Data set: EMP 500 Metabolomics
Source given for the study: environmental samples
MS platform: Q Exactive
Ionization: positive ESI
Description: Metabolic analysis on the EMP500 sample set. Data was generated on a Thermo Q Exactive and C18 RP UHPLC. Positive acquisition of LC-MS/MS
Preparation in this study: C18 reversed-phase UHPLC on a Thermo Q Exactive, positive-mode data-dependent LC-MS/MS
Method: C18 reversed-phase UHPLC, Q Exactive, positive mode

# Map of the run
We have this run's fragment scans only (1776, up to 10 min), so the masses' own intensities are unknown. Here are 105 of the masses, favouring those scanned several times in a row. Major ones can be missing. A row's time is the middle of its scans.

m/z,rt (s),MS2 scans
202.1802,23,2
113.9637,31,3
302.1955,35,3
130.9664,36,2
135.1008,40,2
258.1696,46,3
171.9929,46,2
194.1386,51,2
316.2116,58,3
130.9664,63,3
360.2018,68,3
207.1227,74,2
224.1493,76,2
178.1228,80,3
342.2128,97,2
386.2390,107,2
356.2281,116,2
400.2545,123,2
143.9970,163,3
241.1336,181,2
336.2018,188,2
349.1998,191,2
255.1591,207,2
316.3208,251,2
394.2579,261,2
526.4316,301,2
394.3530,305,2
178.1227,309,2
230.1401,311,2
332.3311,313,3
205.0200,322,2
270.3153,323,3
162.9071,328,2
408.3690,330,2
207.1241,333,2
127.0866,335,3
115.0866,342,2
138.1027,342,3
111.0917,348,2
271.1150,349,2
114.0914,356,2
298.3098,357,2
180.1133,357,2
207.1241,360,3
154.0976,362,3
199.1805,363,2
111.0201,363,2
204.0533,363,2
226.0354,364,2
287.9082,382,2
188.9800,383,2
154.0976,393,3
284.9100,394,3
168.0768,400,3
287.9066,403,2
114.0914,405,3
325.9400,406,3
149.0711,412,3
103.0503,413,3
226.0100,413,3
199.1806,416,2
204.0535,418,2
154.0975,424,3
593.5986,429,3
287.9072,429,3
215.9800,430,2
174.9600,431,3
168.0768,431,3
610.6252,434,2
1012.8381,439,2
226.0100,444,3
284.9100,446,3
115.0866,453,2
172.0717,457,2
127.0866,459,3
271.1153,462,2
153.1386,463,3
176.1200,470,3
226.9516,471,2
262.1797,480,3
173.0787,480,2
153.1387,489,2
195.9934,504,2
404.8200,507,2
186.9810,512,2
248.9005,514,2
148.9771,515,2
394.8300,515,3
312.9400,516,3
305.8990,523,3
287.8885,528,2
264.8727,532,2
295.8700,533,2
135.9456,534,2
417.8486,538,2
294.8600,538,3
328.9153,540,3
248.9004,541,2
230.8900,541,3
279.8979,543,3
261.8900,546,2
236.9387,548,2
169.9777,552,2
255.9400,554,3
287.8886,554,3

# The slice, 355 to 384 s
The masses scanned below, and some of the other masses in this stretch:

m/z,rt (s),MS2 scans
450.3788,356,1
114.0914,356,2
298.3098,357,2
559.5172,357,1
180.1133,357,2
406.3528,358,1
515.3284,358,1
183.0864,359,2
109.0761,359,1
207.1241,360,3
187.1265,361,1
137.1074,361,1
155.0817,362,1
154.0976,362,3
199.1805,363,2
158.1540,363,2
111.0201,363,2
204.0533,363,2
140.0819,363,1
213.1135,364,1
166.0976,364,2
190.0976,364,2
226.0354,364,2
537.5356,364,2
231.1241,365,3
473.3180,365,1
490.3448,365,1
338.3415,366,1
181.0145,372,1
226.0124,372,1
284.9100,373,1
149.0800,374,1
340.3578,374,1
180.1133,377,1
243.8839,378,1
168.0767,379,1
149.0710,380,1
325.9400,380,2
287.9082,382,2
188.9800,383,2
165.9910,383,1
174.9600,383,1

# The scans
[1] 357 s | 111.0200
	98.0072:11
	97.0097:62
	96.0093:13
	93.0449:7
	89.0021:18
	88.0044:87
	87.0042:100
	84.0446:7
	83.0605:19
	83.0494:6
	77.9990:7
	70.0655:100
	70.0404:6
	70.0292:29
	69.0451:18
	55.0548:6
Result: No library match. No formula scored well.

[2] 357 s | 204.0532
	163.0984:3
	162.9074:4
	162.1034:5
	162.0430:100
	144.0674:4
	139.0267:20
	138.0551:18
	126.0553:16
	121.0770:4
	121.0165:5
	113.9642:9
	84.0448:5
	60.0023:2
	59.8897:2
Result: Ion C8H11KN3O+, likely [M+K]+ of C8H11N3O; structure open. Another ion of the same compound would help confirm this. (p = 0.74).
Fragment ions:
  162.0430 C6H9KN3+ (loss of C2H2O)
  139.0267 C4H8KN2O+ (loss of C4H3N)
  121.0165 C4H6KN2+ (loss of C4H5NO)
  84.0448 C4H6NO+ (loss of C4H5KN2)

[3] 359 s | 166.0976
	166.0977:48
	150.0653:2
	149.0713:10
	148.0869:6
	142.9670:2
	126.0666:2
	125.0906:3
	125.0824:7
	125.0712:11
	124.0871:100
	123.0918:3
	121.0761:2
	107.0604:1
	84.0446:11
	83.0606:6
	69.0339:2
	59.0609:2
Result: Ion formula C8H12N3O+; adduct and structure open. (p = 0.99).
Fragment ions:
  166.0977 precursor
  149.0713 C8H9N2O+ (loss of NH3)
  148.0869 C8H10N3+ (loss of H2O)
  125.0712 C6H9N2O+ (loss of C2H3N)
  124.0871 C6H10N3+ (loss of C2H2O)
  84.0446 C4H6NO+ (loss of C4H6N2)
  83.0606 C4H7N2+ (loss of C4H5NO)

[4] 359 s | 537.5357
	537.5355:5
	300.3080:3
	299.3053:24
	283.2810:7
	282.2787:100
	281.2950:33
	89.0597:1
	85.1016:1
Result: [M+H]+ of C34H68N2O2; a weak lead is N-[2-(hexadecanoylamino)ethyl]hexadecanamide, CCCCCCCCCCCCCCCC(=O)NCCNC(=O)CCCCCCCCCCCCCCC or something close to it. (p = 0.68).
Fragment ions:
  537.5355 precursor
  299.3053 C18H39N2O+
  282.2787 C18H36NO+
  281.2950 C18H37N2+

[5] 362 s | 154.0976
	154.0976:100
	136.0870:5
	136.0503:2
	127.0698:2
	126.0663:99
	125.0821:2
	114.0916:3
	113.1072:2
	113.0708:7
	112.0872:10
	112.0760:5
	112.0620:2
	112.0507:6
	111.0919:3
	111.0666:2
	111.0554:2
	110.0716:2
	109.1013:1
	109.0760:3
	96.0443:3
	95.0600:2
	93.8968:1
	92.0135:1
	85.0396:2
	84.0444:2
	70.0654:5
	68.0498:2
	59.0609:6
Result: Ion formula C7H12N3O+; adduct and structure open. (p = 1.00).
Fragment ions:
  154.0976 precursor
  136.0870 C7H10N3+ (loss of H2O)
  126.0663 C5H8N3O+ (loss of C2H4)
  113.0708 C5H9N2O+ (loss of C2H3N)
  112.0872 C5H10N3+ (loss of C2H2O)
  112.0760 C6H10NO+ (loss of CH2N2)
  112.0507 C4H6N3O+ (loss of C3H6)
  70.0654 C4H8N+ (loss of C3H4N2O)
  59.0609 C2H7N2+ (loss of C5H5NO)

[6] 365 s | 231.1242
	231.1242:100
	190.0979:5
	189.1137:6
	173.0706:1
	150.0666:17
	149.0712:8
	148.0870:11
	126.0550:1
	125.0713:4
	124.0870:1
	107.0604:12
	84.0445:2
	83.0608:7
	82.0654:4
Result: Ion formula C12H15N4O+; adduct and structure open. (p = 1.00).
Fragment ions:
  231.1242 precursor
  190.0979 C10H12N3O+ (loss of C2H3N)
  189.1137 C10H13N4+ (loss of C2H2O)
  173.0706 C10H9N2O+ (loss of C2H6N2)
  150.0666 C7H8N3O+ (loss of C5H7N)
  149.0712 C8H9N2O+ (loss of C4H6N2)
  148.0870 C8H10N3+ (loss of C4H5NO)
  125.0713 C6H9N2O+ (loss of C6H6N2)
  124.0870 C6H10N3+ (loss of C6H5NO)
  107.0604 C6H7N2+ (loss of C6H8N2O)
  84.0445 C4H6NO+ (loss of C8H9N3)
  83.0608 C4H7N2+ (loss of C8H8N2O)
  82.0654 C5H8N+ (loss of C7H7N3O)

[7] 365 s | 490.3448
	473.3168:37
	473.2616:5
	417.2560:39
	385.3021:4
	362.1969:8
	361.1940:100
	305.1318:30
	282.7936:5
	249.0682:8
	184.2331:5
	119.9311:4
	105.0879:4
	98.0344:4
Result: Tentative composition C29H49NO3P+. (p = 0.78).
Fragment ions:
  473.3168 C29H46O3P+ (loss of NH3)
  417.2560 C25H38O3P+ (loss of C4H11N)
  361.1940 C21H30O3P+ (loss of C8H19N)
  249.0682 C13H14O3P+

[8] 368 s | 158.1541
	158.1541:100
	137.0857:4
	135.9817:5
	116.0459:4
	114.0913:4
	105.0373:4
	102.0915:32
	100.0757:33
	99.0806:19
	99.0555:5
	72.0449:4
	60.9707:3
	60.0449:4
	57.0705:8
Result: Ion C9H20NO+, likely [M+H]+ of C9H19NO; structure open. (p = 0.91).
Fragment ions:
  158.1541 precursor
  114.0913 C6H12NO+ (loss of C3H8)
  102.0915 C5H12NO+ (loss of C4H8)
  100.0757 C5H10NO+ (loss of C4H10)
  99.0806 C6H11O+ (loss of C3H9N)
  72.0449 C3H6NO+ (loss of C6H14)
  60.0449 C2H6NO+ (loss of C7H14)
  57.0705 C4H9+ (loss of C5H11NO)
Candidates for C9H19NO [M+H]+, with the chance of each:
  N,N-dibutylformamide, CCCCN(C=O)CCCC 0.08
  N-heptylacetamide, CCCCCCCNC(C)=O 0.05
  3-methyl-N-propylpentanamide, CCCNC(=O)CC(C)CC 0.05
  none of these 0.82

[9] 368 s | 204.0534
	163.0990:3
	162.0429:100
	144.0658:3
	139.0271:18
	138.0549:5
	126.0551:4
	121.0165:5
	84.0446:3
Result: Ion formula C8H11KN3O+; adduct and structure open. Another ion of the same compound would help confirm this. (p = 0.97).
Fragment ions:
  162.0429 C6H9KN3+ (loss of C2H2O)
  139.0271 C4H8KN2O+ (loss of C4H3N)
  121.0165 C4H6KN2+ (loss of C4H5NO)

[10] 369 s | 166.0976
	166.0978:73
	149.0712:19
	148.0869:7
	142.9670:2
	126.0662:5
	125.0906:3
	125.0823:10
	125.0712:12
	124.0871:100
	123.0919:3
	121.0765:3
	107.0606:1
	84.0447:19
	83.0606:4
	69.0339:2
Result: Ion formula C8H12N3O+; adduct and structure open. (p = 1.00).
Fragment ions:
  166.0978 precursor
  149.0712 C8H9N2O+ (loss of NH3)
  148.0869 C8H10N3+ (loss of H2O)
  126.0662 C5H8N3O+ (loss of C3H4)
  125.0712 C6H9N2O+ (loss of C2H3N)
  124.0871 C6H10N3+ (loss of C2H2O)
  84.0447 C4H6NO+ (loss of C4H6N2)

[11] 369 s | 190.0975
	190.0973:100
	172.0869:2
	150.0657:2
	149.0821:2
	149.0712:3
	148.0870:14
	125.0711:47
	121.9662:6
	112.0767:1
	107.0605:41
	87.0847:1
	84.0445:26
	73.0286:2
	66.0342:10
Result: Ion C10H12N3O+, likely [M+H]+ of C10H11N3O; structure open. (p = 0.70).
Fragment ions:
  190.0973 precursor
  172.0869 C10H10N3+ (loss of H2O)
  149.0712 C8H9N2O+ (loss of C2H3N)
  148.0870 C8H10N3+ (loss of C2H2O)
  125.0711 C6H9N2O+ (loss of C4H3N)
  107.0605 C6H7N2+ (loss of C4H5NO)
  84.0445 C4H6NO+ (loss of C6H6N2)
  66.0342 C4H4N+ (loss of C6H8N2O)
Candidates for C10H11N3O [M+H]+, with the chance of each:
  Cc1cc(C)n2c(=O)cc(C)nc2n1 (in silico) 0.12
  none of these 0.88

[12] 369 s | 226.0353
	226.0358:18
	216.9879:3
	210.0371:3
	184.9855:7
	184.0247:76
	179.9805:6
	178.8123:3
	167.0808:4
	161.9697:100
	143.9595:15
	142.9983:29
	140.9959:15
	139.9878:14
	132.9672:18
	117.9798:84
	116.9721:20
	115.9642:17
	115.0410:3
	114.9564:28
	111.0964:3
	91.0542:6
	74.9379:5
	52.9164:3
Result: Likely inorganic or metal-containing ion. This scan alone may not settle the call. (p = 0.78)

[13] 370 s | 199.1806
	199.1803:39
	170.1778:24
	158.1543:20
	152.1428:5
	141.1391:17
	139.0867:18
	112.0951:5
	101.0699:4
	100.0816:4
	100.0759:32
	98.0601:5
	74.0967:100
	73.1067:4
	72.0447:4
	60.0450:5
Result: Ion C11H23N2O+, likely [M+H]+ of C11H22N2O; structure open. (p = 0.84).
Fragment ions:
  199.1803 precursor
  158.1543 C9H20NO+ (loss of C2H3N)
  152.1428 C10H18N+ (loss of CH5NO)
  141.1391 C8H17N2+ (loss of C3H6O)
  100.0759 C5H10NO+ (loss of C6H13N)
  98.0601 C5H8NO+ (loss of C6H15N)
  74.0967 C4H12N+ (loss of C7H11NO)
  72.0447 C3H6NO+ (loss of C8H17N)
  60.0450 C2H6NO+ (loss of C9H17N)
Candidates for C11H22N2O [M+H]+, with the chance of each:
  3-cyclohexyl-1,1-diethylurea, CCN(CC)C(=O)NC1CCCCC1 0.36
  none of these 0.64

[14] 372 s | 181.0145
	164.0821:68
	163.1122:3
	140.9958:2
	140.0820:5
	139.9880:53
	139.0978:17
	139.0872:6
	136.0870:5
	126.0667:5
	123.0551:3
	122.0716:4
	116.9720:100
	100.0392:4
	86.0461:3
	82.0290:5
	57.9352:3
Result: Likely inorganic or metal-containing ion. This scan alone may not settle the call. (p = 0.78)

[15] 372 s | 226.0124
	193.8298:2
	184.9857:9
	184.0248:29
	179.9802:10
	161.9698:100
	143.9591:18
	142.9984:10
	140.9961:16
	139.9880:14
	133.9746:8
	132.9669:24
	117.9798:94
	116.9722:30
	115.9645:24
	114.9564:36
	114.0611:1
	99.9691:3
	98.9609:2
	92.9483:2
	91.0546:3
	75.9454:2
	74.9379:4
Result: Likely inorganic or metal-containing ion. (p = 0.80)

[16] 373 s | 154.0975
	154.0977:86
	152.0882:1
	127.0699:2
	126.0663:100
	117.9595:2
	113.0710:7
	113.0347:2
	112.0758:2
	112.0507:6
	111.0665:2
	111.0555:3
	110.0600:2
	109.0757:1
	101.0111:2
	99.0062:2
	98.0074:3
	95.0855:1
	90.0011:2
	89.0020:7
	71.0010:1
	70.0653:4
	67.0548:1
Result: Ion formula C7H12N3O+; adduct and structure open. (p = 1.00).
Fragment ions:
  154.0977 precursor
  126.0663 C5H8N3O+ (loss of C2H4)
  113.0710 C5H9N2O+ (loss of C2H3N)
  112.0507 C4H6N3O+ (loss of C3H6)

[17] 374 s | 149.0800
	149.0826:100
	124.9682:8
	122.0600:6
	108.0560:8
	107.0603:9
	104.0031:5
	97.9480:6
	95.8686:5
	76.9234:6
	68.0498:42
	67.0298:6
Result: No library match. No formula scored well. Small ions: 68.0498 C4H6N+.

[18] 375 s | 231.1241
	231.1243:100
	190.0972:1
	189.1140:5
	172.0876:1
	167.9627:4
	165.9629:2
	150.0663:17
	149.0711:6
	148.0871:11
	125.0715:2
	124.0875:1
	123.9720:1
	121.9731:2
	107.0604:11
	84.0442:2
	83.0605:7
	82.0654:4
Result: Ion C12H15N4O+, likely [M+H]+ of C12H14N4O; structure open. (p = 0.95).
Fragment ions:
  231.1243 precursor
  190.0972 C10H12N3O+ (loss of C2H3N)
  189.1140 C10H13N4+ (loss of C2H2O)
  172.0876 C10H10N3+ (loss of C2H5NO)
  150.0663 C7H8N3O+ (loss of C5H7N)
  149.0711 C8H9N2O+ (loss of C4H6N2)
  148.0871 C8H10N3+ (loss of C4H5NO)
  125.0715 C6H9N2O+ (loss of C6H6N2)
  124.0875 C6H10N3+ (loss of C6H5NO)
  107.0604 C6H7N2+ (loss of C6H8N2O)
  84.0442 C4H6NO+ (loss of C8H9N3)
  83.0605 C4H7N2+ (loss of C8H8N2O)
  82.0654 C5H8N+ (loss of C7H7N3O)
Candidates for C12H14N4O [M+H]+, with the chance of each:
  Cc1cc(-n2c(C)nc(C)cc2=O)nc(C)n1 (in silico) 0.06
  Cc1cc(N2N=C(C3CC3)CC2=O)nc(C)n1 0.04
  none of these 0.90

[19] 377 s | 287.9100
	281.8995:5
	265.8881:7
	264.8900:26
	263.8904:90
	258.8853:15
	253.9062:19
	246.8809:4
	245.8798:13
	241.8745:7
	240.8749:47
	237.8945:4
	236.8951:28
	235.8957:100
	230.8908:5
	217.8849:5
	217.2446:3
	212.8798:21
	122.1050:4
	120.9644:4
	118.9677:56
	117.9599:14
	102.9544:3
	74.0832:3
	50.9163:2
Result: Likely inorganic or metal-containing ion. (p = 0.80)

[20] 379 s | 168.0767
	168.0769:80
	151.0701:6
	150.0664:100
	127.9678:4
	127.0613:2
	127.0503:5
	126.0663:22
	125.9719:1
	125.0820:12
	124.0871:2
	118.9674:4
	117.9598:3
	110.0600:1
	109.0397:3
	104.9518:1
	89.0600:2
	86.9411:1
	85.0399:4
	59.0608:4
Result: Ion C7H10N3O2+, likely [M+H]+ of C7H9N3O2; structure open. (p = 0.97).
Fragment ions:
  168.0769 precursor
  150.0664 C7H8N3O+ (loss of H2O)
  127.0503 C5H7N2O2+ (loss of C2H3N)
  126.0663 C5H8N3O+ (loss of C2H2O)
  85.0399 C3H5N2O+ (loss of C4H5NO)
  59.0608 C2H7N2+ (loss of C5H3NO2)
Candidates for C7H9N3O2 [M+H]+, with the chance of each:
  N-(6-methoxypyrimidin-4-yl)acetamide, COc1cc(NC(C)=O)ncn1 0.06
  CC(=O)c1c(N)nc(C)[nH]c1=O (in silico) 0.04
  N-(2-methyl-6-oxo-1H-pyrimidin-4-yl)acetamide, CC(=O)Nc1cc(=O)[nH]c(C)n1 (in silico) 0.03
  none of these 0.87

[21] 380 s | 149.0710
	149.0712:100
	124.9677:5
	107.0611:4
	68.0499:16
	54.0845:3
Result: Ion C8H9N2O+, likely [M+H]+ of C8H8N2O; structure open. (p = 0.92).
Fragment ions:
  149.0712 precursor
  107.0611 C6H7N2+ (loss of C2H2O)
  68.0499 C4H6N+ (loss of C4H3NO)
Candidates for C8H8N2O [M+H]+, with the chance of each:
  3-(1H-pyrrol-2-yl)-2H-oxazine, C1=CONC(c2ccc[nH]2)=C1 0.28
  1-pyrrol-1-yl-3H-pyrrol-2-one, O=C1CC=CN1n1cccc1 0.10
  2,3-dihydropyrido[1,2-a]pyrimidin-4-one, O=C1CCN=C2C=CC=CN12 0.07
  none of these 0.55

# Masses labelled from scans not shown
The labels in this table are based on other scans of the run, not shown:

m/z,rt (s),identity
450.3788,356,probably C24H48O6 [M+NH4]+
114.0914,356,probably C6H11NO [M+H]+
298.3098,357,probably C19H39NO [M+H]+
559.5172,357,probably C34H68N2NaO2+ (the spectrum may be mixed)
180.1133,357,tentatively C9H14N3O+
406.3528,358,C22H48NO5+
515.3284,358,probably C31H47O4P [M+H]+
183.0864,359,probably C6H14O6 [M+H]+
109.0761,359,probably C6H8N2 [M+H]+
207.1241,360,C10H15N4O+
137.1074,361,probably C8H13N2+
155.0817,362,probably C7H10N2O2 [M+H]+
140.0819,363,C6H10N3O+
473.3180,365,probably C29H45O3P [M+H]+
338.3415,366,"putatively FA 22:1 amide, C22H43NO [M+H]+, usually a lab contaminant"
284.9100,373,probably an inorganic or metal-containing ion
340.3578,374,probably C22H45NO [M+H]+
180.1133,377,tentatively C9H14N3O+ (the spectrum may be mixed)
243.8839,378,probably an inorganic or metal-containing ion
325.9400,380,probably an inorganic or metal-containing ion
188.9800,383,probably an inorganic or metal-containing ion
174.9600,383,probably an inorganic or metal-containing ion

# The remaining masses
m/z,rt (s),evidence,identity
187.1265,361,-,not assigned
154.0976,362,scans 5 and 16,C7H12N3O+
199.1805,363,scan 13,probably C11H22N2O [M+H]+
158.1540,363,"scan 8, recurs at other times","probably C9H19NO [M+H]+ (perhaps background, or a peak's tail)"
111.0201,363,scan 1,not assigned
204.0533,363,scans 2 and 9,probably C8H11N3O [M+K]+
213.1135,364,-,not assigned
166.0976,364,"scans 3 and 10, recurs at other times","C8H12N3O+ (perhaps background, or a peak's tail)"
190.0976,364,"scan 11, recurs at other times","probably C10H11N3O [M+H]+ (perhaps background, or a peak's tail)"
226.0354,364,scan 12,probably an inorganic or metal-containing ion
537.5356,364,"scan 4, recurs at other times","tentatively N-[2-(hexadecanoylamino)ethyl]hexadecanamide or an isomer, C34H68N2O2 [M+H]+, usually a lab contaminant (perhaps background, or a peak's tail)"
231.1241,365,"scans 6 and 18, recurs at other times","probably C12H14N4O [M+H]+ (perhaps background, or a peak's tail)"
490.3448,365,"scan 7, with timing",probably [M+NH4]+ of the molecule that gives 473.3180 (C29H45O3P)
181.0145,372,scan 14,probably an inorganic or metal-containing ion
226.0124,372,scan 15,probably an inorganic or metal-containing ion
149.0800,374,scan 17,not assigned
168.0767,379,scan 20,probably C7H9N3O2 [M+H]+
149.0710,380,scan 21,probably C8H8N2O [M+H]+
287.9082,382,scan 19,probably an inorganic or metal-containing ion
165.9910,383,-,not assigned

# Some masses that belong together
- At 365 s, 2 masses probably come from one molecule, C29H45O3P: 473.3180 [M+H]+ and 490.3448 [M+NH4]+.